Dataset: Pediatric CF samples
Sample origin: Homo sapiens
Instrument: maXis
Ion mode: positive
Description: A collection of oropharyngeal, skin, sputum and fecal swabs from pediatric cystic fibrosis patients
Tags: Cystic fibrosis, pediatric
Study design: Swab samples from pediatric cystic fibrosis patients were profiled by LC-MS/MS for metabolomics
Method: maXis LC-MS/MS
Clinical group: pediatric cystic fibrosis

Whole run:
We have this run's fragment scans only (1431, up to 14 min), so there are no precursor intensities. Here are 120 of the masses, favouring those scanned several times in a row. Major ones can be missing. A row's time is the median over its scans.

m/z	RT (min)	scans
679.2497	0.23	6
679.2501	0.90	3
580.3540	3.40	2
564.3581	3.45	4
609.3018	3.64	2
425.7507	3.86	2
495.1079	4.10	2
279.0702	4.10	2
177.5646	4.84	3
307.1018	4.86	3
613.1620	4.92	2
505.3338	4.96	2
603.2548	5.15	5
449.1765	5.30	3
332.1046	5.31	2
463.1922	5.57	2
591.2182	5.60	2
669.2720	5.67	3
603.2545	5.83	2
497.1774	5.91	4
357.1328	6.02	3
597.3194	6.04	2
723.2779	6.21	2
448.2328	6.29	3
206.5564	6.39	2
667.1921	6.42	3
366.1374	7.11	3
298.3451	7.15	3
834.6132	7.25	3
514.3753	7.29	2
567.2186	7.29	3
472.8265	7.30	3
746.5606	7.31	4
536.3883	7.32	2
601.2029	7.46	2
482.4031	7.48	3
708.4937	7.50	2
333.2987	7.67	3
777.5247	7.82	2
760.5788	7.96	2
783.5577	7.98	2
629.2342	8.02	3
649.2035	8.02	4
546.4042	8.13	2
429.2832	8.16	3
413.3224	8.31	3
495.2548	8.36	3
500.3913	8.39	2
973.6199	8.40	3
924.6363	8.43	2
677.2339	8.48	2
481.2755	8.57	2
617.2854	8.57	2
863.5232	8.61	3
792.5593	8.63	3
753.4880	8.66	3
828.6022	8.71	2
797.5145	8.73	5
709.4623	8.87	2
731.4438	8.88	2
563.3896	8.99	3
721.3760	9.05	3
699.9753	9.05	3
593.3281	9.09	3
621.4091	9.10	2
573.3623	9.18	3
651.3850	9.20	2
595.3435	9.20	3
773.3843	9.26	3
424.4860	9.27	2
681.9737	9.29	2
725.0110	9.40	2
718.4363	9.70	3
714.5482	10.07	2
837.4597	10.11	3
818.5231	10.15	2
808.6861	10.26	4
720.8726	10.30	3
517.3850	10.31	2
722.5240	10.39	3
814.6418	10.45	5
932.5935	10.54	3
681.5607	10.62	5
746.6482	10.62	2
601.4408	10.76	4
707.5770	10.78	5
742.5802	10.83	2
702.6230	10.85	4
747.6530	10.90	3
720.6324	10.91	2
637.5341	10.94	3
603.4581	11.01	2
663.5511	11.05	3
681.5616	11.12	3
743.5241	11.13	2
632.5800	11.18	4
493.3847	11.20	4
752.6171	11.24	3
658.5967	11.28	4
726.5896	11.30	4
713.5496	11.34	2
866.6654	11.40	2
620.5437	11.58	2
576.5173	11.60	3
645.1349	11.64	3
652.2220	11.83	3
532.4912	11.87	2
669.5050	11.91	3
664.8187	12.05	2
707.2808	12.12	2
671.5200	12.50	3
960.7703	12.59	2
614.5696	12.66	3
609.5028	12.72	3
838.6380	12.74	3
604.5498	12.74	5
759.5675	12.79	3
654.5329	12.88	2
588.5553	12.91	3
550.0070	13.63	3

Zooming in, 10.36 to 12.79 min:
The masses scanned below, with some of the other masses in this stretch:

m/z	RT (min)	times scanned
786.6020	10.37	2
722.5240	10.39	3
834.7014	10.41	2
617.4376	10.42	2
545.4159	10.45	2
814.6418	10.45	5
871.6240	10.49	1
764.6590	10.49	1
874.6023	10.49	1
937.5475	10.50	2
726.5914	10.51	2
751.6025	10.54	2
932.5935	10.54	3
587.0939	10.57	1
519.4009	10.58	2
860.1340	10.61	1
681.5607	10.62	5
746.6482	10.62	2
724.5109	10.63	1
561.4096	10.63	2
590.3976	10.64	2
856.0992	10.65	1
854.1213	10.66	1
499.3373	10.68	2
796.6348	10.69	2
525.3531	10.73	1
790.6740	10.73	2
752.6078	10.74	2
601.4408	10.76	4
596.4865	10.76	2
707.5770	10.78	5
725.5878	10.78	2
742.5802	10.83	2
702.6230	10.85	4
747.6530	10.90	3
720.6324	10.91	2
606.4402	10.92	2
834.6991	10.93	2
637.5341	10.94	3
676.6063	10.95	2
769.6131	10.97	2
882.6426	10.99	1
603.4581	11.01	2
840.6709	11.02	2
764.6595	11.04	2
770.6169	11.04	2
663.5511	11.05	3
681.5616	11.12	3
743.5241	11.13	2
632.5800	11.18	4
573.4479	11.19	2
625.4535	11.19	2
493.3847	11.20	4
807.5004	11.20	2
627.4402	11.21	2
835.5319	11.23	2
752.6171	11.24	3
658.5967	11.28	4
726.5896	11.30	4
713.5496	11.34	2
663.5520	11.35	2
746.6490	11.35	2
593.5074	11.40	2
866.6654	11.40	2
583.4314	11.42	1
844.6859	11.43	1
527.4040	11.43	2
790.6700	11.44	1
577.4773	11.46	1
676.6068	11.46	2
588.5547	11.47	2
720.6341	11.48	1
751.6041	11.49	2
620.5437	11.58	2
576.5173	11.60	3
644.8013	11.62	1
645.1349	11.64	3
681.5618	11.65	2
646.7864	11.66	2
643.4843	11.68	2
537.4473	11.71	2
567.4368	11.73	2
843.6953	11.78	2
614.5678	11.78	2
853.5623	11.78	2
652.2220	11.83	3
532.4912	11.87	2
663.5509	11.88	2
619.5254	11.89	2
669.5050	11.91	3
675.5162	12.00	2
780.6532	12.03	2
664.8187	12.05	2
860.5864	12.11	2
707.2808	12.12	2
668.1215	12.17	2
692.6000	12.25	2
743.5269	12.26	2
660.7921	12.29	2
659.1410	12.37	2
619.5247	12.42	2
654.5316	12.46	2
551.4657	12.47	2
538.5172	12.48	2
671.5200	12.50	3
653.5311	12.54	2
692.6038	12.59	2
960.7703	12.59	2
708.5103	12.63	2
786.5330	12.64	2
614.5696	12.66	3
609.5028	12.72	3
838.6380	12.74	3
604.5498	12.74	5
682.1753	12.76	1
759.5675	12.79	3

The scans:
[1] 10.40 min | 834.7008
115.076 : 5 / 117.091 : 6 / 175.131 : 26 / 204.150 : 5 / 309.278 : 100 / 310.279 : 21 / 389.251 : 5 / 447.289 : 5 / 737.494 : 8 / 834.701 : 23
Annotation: Fragments with one fitting formula: 117.091 C6H13O2+, 115.076 C6H11O2+.

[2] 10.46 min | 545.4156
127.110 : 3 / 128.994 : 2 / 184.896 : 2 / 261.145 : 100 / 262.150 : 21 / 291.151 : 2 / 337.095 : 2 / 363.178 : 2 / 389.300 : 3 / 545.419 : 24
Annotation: Best ion formula, uncertain: C32H58NaO5+. (p = 0.54).
Peak assignments:
- 261.145 C14H22NaO3+
- 545.419 C32H58NaO5+ (precursor)

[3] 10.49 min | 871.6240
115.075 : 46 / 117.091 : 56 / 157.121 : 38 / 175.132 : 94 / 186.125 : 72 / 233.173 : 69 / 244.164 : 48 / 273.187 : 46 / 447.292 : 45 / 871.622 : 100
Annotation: Fragments with one fitting formula: 117.091 C6H13O2+, 115.075 C6H11O2+.

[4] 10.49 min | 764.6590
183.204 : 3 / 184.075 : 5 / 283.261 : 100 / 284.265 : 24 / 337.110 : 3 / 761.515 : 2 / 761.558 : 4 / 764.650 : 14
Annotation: Tentatively CCCCCCCCCCCCCCCC(=O)OCCOCCOCCOCCOCCOCCOCCOCCCCCCCCCCCCC or a related isomer (C43H86O9, [M+NH4]+). (p = 0.52).
Peak assignments:
- 184.075 C12H10NO+
- 283.261 C18H35O2+
- 764.650 C43H90NO9+ (precursor)

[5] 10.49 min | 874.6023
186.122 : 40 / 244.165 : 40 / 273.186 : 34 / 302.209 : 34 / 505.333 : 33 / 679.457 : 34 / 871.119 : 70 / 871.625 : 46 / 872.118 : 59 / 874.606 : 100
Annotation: Not annotated.

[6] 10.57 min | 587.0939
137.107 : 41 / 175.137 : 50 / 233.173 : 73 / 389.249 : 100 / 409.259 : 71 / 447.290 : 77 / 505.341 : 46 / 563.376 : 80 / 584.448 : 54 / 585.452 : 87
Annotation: Fragments with one fitting formula: 137.107 C8H13N2+.

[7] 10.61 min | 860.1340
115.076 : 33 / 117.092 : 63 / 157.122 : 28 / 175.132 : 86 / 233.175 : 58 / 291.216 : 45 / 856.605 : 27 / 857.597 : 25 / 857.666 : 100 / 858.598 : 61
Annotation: Fragments with one fitting formula: 157.122 C9H17O2+, 115.076 C6H11O2+.

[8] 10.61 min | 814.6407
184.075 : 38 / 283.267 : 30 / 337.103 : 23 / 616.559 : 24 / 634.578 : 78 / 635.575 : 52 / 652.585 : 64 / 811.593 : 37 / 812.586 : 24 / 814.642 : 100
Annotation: Neutral losses: C6H12O6 to 634.578.

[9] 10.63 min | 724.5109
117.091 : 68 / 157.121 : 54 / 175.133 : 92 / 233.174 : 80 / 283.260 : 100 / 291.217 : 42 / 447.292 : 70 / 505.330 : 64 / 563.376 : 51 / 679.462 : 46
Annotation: Fragments with one fitting formula: 117.091 C6H13O2+.

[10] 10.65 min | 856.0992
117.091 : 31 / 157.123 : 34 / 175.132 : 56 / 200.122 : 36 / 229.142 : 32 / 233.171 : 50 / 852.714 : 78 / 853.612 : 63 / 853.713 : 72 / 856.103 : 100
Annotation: Fragments with one fitting formula: 117.091 C6H13O2+.

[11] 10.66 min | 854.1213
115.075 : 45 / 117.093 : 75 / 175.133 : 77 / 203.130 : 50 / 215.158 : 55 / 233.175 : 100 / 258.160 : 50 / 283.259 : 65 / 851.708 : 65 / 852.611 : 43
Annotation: Best ion formula, uncertain: C24H39N7O19P3S+.

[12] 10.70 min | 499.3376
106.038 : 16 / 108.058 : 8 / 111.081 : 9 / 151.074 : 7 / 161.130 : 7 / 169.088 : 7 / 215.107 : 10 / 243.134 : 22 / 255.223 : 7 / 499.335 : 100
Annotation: Best ion formula, uncertain: C29H48NaO5+. This ion alone may not settle the call.

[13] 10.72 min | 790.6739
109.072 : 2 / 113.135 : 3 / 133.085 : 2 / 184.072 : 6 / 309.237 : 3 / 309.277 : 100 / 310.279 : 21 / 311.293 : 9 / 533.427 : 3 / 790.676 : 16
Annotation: Best ion formula, uncertain: C45H92NO9+. (p = 0.73).
Peak assignments:
- 309.277 C20H37O2+
- 311.293 C20H39O2+
- 790.676 C45H92NO9+ (precursor)
Chance of each structure for C45H88O9 [M+NH4]+:
- CCCCCCCCC=CCCCCCCCC(=O)OCCOCCOCCOCCOCCOCCOCCOCCCCCCCCCCCCC (in silico) 13%
- not listed 87%

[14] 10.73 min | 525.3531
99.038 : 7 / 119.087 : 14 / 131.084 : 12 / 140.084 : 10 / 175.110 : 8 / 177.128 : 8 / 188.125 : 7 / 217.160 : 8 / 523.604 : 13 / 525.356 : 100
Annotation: Best ion formula, uncertain: C31H50NaO5+. This scan alone may not settle the call.

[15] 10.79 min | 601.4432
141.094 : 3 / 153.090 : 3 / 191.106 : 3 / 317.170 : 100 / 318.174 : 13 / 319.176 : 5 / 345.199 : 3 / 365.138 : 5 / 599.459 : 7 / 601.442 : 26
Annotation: Best ion formula, uncertain: C37H61O6+. This scan alone may not settle the call. Much of the strong signal is not assigned to this ion.

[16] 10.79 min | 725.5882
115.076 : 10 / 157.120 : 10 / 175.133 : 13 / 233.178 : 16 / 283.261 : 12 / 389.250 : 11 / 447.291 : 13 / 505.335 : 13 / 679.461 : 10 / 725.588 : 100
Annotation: Best ion formula, uncertain: C41H82NaO8+. This ion alone may not settle the call.

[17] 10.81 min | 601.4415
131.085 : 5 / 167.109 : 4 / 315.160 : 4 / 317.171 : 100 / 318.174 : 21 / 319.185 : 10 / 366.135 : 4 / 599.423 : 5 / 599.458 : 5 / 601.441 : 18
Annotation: Best ion formula, uncertain: C37H61O6+. This scan alone may not settle the call. Much of the strong signal is not assigned to this ion.

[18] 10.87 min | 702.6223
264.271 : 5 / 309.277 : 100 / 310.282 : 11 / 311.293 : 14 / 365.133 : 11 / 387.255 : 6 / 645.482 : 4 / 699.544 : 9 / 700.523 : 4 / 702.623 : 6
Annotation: Best ion formula, uncertain: C41H84NO7+. This ion alone may not settle the call. (p = 0.67).
Peak assignments:
- 309.277 C20H37O2+
- 311.293 C20H39O2+
- 702.623 C41H84NO7+ (precursor)

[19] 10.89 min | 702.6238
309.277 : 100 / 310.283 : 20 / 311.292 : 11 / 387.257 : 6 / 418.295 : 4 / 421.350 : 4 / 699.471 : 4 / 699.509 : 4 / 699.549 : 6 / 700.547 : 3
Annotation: Best ion formula, uncertain: C41H84NO7+. (p = 0.55).
Peak assignments:
- 309.277 C20H37O2+

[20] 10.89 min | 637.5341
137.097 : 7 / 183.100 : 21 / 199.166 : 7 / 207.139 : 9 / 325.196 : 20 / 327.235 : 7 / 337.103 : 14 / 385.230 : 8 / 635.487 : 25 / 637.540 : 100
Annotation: Best ion formula, uncertain: C39H73O6+. This scan alone may not settle the call.

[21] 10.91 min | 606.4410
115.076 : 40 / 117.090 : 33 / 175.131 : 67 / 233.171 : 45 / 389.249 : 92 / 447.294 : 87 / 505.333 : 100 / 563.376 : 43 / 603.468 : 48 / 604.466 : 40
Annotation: Unassigned.

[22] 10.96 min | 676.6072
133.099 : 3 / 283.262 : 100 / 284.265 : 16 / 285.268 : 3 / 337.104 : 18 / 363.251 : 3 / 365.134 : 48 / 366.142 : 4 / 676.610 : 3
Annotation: [M+NH4]+ of C39H78O7; probably CCCCCCCCCCCCCCCC(=O)OCCOCCOCCOCCOCCOCCCCCCCCCCCCC or a near isomer. (p = 0.72).
Peak assignments:
- 283.262 C18H35O2+
- 676.610 C39H82NO7+ (precursor)

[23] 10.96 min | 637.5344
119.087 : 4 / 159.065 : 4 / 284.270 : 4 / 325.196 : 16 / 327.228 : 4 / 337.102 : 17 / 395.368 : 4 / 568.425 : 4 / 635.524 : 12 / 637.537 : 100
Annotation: Best ion formula, uncertain: C39H73O6+. This scan alone may not settle the call.

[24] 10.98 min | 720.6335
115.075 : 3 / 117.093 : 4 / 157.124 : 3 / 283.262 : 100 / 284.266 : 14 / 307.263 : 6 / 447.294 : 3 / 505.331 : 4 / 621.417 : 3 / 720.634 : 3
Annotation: Tentatively CCCCCCCCCCCCCCCC(=O)OCCOCCOCCOCCOCCOCCOCCCCCCCCCCCCC or a related isomer (C41H82O8, [M+NH4]+). (p = 0.62).
Peak assignments:
- 283.262 C18H35O2+
- 307.263 C20H35O2+
- 720.634 C41H86NO8+ (precursor)

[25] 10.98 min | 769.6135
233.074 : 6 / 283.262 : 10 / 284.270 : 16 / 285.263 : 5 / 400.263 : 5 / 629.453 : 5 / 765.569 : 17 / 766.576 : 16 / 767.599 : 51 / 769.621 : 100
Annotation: Unassigned.

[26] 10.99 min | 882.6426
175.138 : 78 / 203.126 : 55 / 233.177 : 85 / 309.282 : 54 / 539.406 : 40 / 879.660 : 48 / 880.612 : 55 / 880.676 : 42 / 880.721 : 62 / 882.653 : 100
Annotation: No annotation.

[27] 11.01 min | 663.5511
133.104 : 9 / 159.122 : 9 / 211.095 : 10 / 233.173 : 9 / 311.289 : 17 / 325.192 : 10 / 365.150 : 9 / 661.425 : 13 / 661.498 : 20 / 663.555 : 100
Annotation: Best ion formula, uncertain: C41H75O6+. This scan alone may not settle the call.

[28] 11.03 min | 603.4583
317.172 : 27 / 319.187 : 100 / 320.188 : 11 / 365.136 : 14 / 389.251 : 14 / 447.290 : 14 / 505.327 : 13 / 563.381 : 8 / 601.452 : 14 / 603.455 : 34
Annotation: Best ion formula, uncertain: C35H64NaO6+. (p = 0.60).
Peak assignments:
- 319.187 C17H28NaO4+
- 603.455 C35H64NaO6+ (precursor)
Chance of each structure for C35H64O6 [M+Na]+:
- Giganin, CCCCCCCCCCCCCCC(O)C(O)CCC=CCCC(O)CCCCCC(O)CC1=CC(C)OC1=O 10%
- Murisolin, CCCCCCCCCCCCC(O)C1CCC(C(O)CCCCCCCCCCC(O)CC2=CC(C)OC2=O)O1 5%
- CCCCCCCCCCCCCCC(O)C1CC(O)C(CCCCCCCCCC(O)CC2=CC(C)OC2=O)O1 4%
- Corossoline, CCCCCCCCCCCCC(O)C1CCC(C(O)CCCCC(O)CCCCCCCC2=CC(C)OC2=O)O1 4%
- Longifolicin, CCCCCCCCCCCCCCC(O)C1CCC(C(O)CCC(O)CCCCCCCC2=CC(C)OC2=O)O1 3%
- not listed 74%

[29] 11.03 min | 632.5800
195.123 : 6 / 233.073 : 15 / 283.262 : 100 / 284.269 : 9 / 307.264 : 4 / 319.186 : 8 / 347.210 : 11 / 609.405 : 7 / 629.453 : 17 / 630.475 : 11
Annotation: Tentatively CCCCCCCCCCCCCCCC(=O)OCCOCCOCCOCCOCCCCCCCCCCCCC or a related isomer (C37H74O6, [M+NH4]+). This scan alone may not settle the call. (p = 0.51).
Peak assignments:
- 195.123 C8H19O5+
- 283.262 C18H35O2+
Chance of each structure for C37H74O6 [M+NH4]+:
- CCCCCCCCCCCCCCCC(=O)OCCOCCOCCOCCOCCCCCCCCCCCCC 36%
- not listed 64%

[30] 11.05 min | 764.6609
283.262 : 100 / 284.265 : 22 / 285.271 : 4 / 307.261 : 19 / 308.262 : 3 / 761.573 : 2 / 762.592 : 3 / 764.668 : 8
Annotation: Best ion formula, uncertain: C43H90NO9+. (p = 0.66).
Peak assignments:
- 283.262 C18H35O2+
- 307.261 C20H35O2+
- 764.668 C43H90NO9+ (precursor)
Chance of each structure for C43H86O9 [M+NH4]+:
- CCCCCCCCCCCCCCCC(=O)OCCOCCOCCOCCOCCOCCOCCOCCCCCCCCCCCCC 48%
- not listed 52%

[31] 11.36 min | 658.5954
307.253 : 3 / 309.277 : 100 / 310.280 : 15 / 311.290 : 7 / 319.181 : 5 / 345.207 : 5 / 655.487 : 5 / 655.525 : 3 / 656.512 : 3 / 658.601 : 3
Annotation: Best ion formula, uncertain: C39H80NO6+. (p = 0.59).
Peak assignments:
- 309.277 C20H37O2+
- 658.601 C39H80NO6+ (precursor)
Chance of each structure for C39H76O6 [M+NH4]+:
- CCCCCCCCC=CCCCCCCCC(=O)OCCOCCOCCOCCOCCCCCCCCCCCCC (in silico) 15%
- not listed 85%

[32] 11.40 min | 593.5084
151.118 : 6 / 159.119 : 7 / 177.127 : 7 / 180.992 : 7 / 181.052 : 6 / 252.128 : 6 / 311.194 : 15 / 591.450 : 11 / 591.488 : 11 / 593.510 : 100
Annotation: Best ion formula, uncertain: C35H70NaO5+. This ion alone may not settle the call.

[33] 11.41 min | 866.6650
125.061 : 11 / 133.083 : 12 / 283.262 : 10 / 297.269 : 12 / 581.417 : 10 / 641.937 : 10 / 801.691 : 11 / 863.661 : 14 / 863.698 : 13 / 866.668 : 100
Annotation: Composition C48H93NNaO10+; not identified further. This ion alone may not settle the call.

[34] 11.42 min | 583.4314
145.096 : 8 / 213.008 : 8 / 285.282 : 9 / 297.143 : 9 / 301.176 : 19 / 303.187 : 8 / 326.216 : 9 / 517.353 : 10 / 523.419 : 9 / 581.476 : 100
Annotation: Best ion formula, uncertain: C35H60NaO5+. This ion alone may not settle the call. Much of the strong signal is not assigned to this ion.

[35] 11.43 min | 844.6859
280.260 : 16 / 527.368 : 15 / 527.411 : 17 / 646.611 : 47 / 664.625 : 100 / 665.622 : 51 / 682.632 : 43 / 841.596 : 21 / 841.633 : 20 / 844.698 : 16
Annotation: Ion C48H94NO10+, likely [M+H]+ of C48H93NO10; structure open. (p = 0.84).
Peak assignments:
- 646.611 C42H80NO3+
- 664.625 C42H82NO4+
- 665.622 C46H81O2+
- 682.632 C42H84NO5+

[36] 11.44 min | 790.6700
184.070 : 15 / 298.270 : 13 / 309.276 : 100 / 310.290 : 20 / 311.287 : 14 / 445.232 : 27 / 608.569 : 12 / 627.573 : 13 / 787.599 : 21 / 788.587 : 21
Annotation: Best ion formula, uncertain: C45H92NO9+. This scan alone may not settle the call.

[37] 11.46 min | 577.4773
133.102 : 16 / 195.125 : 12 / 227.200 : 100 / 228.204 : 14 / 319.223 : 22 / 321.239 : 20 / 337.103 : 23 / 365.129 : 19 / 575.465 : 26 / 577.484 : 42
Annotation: Not annotated.

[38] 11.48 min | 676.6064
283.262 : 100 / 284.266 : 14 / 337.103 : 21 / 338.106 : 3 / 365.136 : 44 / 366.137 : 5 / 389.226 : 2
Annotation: [M+NH4]+ of C39H78O7; probably CCCCCCCCCCCCCCCC(=O)OCCOCCOCCOCCOCCOCCCCCCCCCCCCC or a near isomer. (p = 0.73).
Peak assignments:
- 283.262 C18H35O2+

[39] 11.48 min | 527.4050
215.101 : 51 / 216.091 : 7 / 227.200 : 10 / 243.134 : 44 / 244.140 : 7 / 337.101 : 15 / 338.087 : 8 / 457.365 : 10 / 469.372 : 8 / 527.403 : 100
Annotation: Best ion formula, uncertain: C29H55N2O6+. This scan alone may not settle the call.

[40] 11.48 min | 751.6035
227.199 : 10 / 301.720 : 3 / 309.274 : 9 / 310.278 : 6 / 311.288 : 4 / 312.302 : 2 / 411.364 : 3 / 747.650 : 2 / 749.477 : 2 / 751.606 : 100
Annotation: No confident match or formula.

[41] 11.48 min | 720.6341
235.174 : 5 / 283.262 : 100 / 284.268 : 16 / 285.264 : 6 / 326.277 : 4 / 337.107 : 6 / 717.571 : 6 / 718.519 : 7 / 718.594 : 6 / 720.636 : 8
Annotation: Tentatively CCCCCCCCCCCCCCCC(=O)OCCOCCOCCOCCOCCOCCOCCCCCCCCCCCCC or a related isomer (C41H82O8, [M+NH4]+). This scan alone may not settle the call. (p = 0.58).
Peak assignments:
- 283.262 C18H35O2+
- 720.636 C41H86NO8+ (precursor)

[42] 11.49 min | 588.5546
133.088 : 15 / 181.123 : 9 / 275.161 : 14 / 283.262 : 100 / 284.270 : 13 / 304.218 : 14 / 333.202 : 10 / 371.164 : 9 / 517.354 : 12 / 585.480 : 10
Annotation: Best ion formula, uncertain: C35H74NO5+. (p = 0.54).
Peak assignments:
- 283.262 C18H35O2+
Chance of each structure for C35H70O5 [M+NH4]+:
- 2-[2-(2-tridecoxyethoxy)ethoxy]ethyl hexadecanoate, CCCCCCCCCCCCCCCC(=O)OCCOCCOCCOCCCCCCCCCCCCC 10%
- icosan-9-yl 4-(2,3-dihydroxypropoxy)dodecanoate, CCCCCCCCCCCC(CCCCCCCC)OC(=O)CCC(CCCCCCCC)OCC(O)CO 3%
- not listed 87%

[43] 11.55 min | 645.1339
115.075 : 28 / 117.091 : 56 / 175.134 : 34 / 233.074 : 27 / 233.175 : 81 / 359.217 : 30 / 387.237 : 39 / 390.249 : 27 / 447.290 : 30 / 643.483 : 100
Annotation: Fragments with one fitting formula: 117.091 C6H13O2+, 115.075 C6H11O2+.

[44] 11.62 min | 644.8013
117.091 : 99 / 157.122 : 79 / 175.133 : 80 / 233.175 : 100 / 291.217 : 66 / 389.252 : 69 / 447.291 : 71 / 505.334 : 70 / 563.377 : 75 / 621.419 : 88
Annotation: Fragments with one fitting formula: 157.122 C9H17O2+, 117.091 C6H13O2+.

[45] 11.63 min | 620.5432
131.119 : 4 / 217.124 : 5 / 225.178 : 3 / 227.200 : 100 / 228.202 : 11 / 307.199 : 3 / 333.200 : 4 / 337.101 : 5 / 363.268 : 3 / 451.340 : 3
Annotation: Tentatively CCCCCCCCCCCCCOCCOCCOCCOCCOCCOC(=O)CCCCCCCCCCC or a related isomer (C35H70O7, [M+NH4]+). This scan alone may not settle the call. (p = 0.54).
Peak assignments:
- 227.200 C14H27O2+

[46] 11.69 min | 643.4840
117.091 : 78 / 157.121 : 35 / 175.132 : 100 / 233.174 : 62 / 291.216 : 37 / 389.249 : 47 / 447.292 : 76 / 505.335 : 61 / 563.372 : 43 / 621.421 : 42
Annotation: Fragments with one fitting formula: 117.091 C6H13O2+.

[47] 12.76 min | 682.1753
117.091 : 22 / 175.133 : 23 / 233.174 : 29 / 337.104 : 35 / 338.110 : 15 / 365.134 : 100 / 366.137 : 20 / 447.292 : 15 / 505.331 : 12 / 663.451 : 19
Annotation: Fragments with one fitting formula: 117.091 C6H13O2+.

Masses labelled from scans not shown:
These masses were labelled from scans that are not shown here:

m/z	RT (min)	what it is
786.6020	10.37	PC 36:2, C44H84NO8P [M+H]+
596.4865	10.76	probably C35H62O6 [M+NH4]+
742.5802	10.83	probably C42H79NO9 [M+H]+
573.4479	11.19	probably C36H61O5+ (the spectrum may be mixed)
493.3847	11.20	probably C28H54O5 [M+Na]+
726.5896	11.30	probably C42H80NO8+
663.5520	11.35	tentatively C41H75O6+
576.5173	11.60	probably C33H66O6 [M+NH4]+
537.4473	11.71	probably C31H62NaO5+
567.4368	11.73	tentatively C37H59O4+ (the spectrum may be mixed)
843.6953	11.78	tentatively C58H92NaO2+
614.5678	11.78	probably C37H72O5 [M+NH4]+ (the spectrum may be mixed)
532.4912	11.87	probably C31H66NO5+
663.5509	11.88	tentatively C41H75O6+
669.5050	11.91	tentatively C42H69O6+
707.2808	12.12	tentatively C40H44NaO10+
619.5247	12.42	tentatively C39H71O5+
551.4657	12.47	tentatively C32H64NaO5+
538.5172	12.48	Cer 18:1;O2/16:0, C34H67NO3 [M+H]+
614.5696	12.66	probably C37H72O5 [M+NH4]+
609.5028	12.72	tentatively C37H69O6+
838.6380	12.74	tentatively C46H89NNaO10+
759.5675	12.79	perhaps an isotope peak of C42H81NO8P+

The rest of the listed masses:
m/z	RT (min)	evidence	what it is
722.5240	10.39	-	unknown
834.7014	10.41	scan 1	unknown
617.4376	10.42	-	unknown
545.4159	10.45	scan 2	tentatively C32H58NaO5+
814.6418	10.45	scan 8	unknown
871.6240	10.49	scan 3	unknown
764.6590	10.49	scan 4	tentatively CCCCCCCCCCCCCCCC(=O)OCCOCCOCCOCCOCCOCCOCCOCCCCCCCCCCCCC or an isomer, C43H86O9 [M+NH4]+, usually a lab contaminant
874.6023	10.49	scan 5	unknown
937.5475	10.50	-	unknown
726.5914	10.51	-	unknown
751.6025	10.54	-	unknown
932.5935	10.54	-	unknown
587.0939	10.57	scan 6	unknown
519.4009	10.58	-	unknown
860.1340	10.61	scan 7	unknown
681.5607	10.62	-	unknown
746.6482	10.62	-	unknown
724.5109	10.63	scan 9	unknown
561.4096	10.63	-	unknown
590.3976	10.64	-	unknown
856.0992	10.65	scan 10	unknown
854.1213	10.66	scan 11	tentatively C24H39N7O19P3S+
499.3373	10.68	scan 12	tentatively C29H48NaO5+
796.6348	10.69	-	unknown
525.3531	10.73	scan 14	tentatively C31H50NaO5+
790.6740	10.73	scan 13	tentatively C45H92NO9+
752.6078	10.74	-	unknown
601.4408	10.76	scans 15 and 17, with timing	tentatively C37H61O6+ (the spectrum may be mixed), though it may just be [M+Na]+ of the molecule that gives 596.4865 (C35H62O6)
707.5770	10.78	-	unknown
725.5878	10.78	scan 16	tentatively C41H82NaO8+
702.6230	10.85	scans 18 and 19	tentatively C41H84NO7+
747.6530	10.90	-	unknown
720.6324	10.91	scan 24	tentatively CCCCCCCCCCCCCCCC(=O)OCCOCCOCCOCCOCCOCCOCCCCCCCCCCCCC or an isomer, C41H82O8 [M+NH4]+, usually a lab contaminant
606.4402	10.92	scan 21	unknown
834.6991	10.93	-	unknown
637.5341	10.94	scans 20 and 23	tentatively C39H73O6+
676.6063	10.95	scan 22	likely CCCCCCCCCCCCCCCC(=O)OCCOCCOCCOCCOCCOCCCCCCCCCCCCC or an isomer, C39H78O7 [M+NH4]+, usually a lab contaminant
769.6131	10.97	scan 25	unknown
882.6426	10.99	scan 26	unknown
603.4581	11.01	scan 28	tentatively C35H64NaO6+
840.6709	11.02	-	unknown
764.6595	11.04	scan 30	tentatively C43H90NO9+, in a PEG-type series, so probably a contaminant
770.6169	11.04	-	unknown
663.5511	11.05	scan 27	tentatively C41H75O6+
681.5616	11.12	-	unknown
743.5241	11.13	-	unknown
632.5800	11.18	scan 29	tentatively CCCCCCCCCCCCCCCC(=O)OCCOCCOCCOCCOCCCCCCCCCCCCC or an isomer, C37H74O6 [M+NH4]+, usually a lab contaminant
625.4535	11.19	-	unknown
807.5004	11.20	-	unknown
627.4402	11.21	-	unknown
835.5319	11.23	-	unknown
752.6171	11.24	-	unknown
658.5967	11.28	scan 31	tentatively C39H80NO6+
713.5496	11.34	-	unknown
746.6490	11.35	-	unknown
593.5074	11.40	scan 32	tentatively C35H70NaO5+
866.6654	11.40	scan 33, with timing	probably [M+Na]+ of the molecule that gives 844.6859 (C48H93NO10)
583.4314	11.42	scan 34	tentatively C35H60NaO5+ (the spectrum may be mixed)
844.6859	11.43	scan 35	probably C48H93NO10 [M+H]+
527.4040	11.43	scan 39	tentatively C29H55N2O6+
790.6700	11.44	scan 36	tentatively C45H92NO9+
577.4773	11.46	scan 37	unknown
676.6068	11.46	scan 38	likely CCCCCCCCCCCCCCCC(=O)OCCOCCOCCOCCOCCOCCCCCCCCCCCCC or an isomer, C39H78O7 [M+NH4]+, usually a lab contaminant
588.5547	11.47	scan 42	tentatively C35H74NO5+, in a PEG-type series, so probably a contaminant
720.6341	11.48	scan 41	tentatively CCCCCCCCCCCCCCCC(=O)OCCOCCOCCOCCOCCOCCOCCCCCCCCCCCCC or an isomer, C41H82O8 [M+NH4]+, usually a lab contaminant
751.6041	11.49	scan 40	unknown
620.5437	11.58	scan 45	tentatively CCCCCCCCCCCCCOCCOCCOCCOCCOCCOC(=O)CCCCCCCCCCC or an isomer, C35H70O7 [M+NH4]+, usually a lab contaminant
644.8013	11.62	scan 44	unknown
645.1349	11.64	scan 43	unknown
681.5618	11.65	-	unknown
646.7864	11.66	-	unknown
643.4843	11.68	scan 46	unknown
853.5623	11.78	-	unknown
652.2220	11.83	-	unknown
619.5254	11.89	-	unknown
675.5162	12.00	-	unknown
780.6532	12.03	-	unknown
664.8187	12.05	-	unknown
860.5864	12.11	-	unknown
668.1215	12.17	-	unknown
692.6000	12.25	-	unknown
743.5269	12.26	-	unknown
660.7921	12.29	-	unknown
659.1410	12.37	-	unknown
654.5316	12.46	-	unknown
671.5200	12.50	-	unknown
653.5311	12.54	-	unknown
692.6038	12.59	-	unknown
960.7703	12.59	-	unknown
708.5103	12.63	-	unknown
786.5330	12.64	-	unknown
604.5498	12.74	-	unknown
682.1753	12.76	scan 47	unknown

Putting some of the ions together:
- At 11.43 min, 2 masses probably come from one molecule, C48H93NO10: 844.6859 [M+H]+ and 866.6654 [M+Na]+.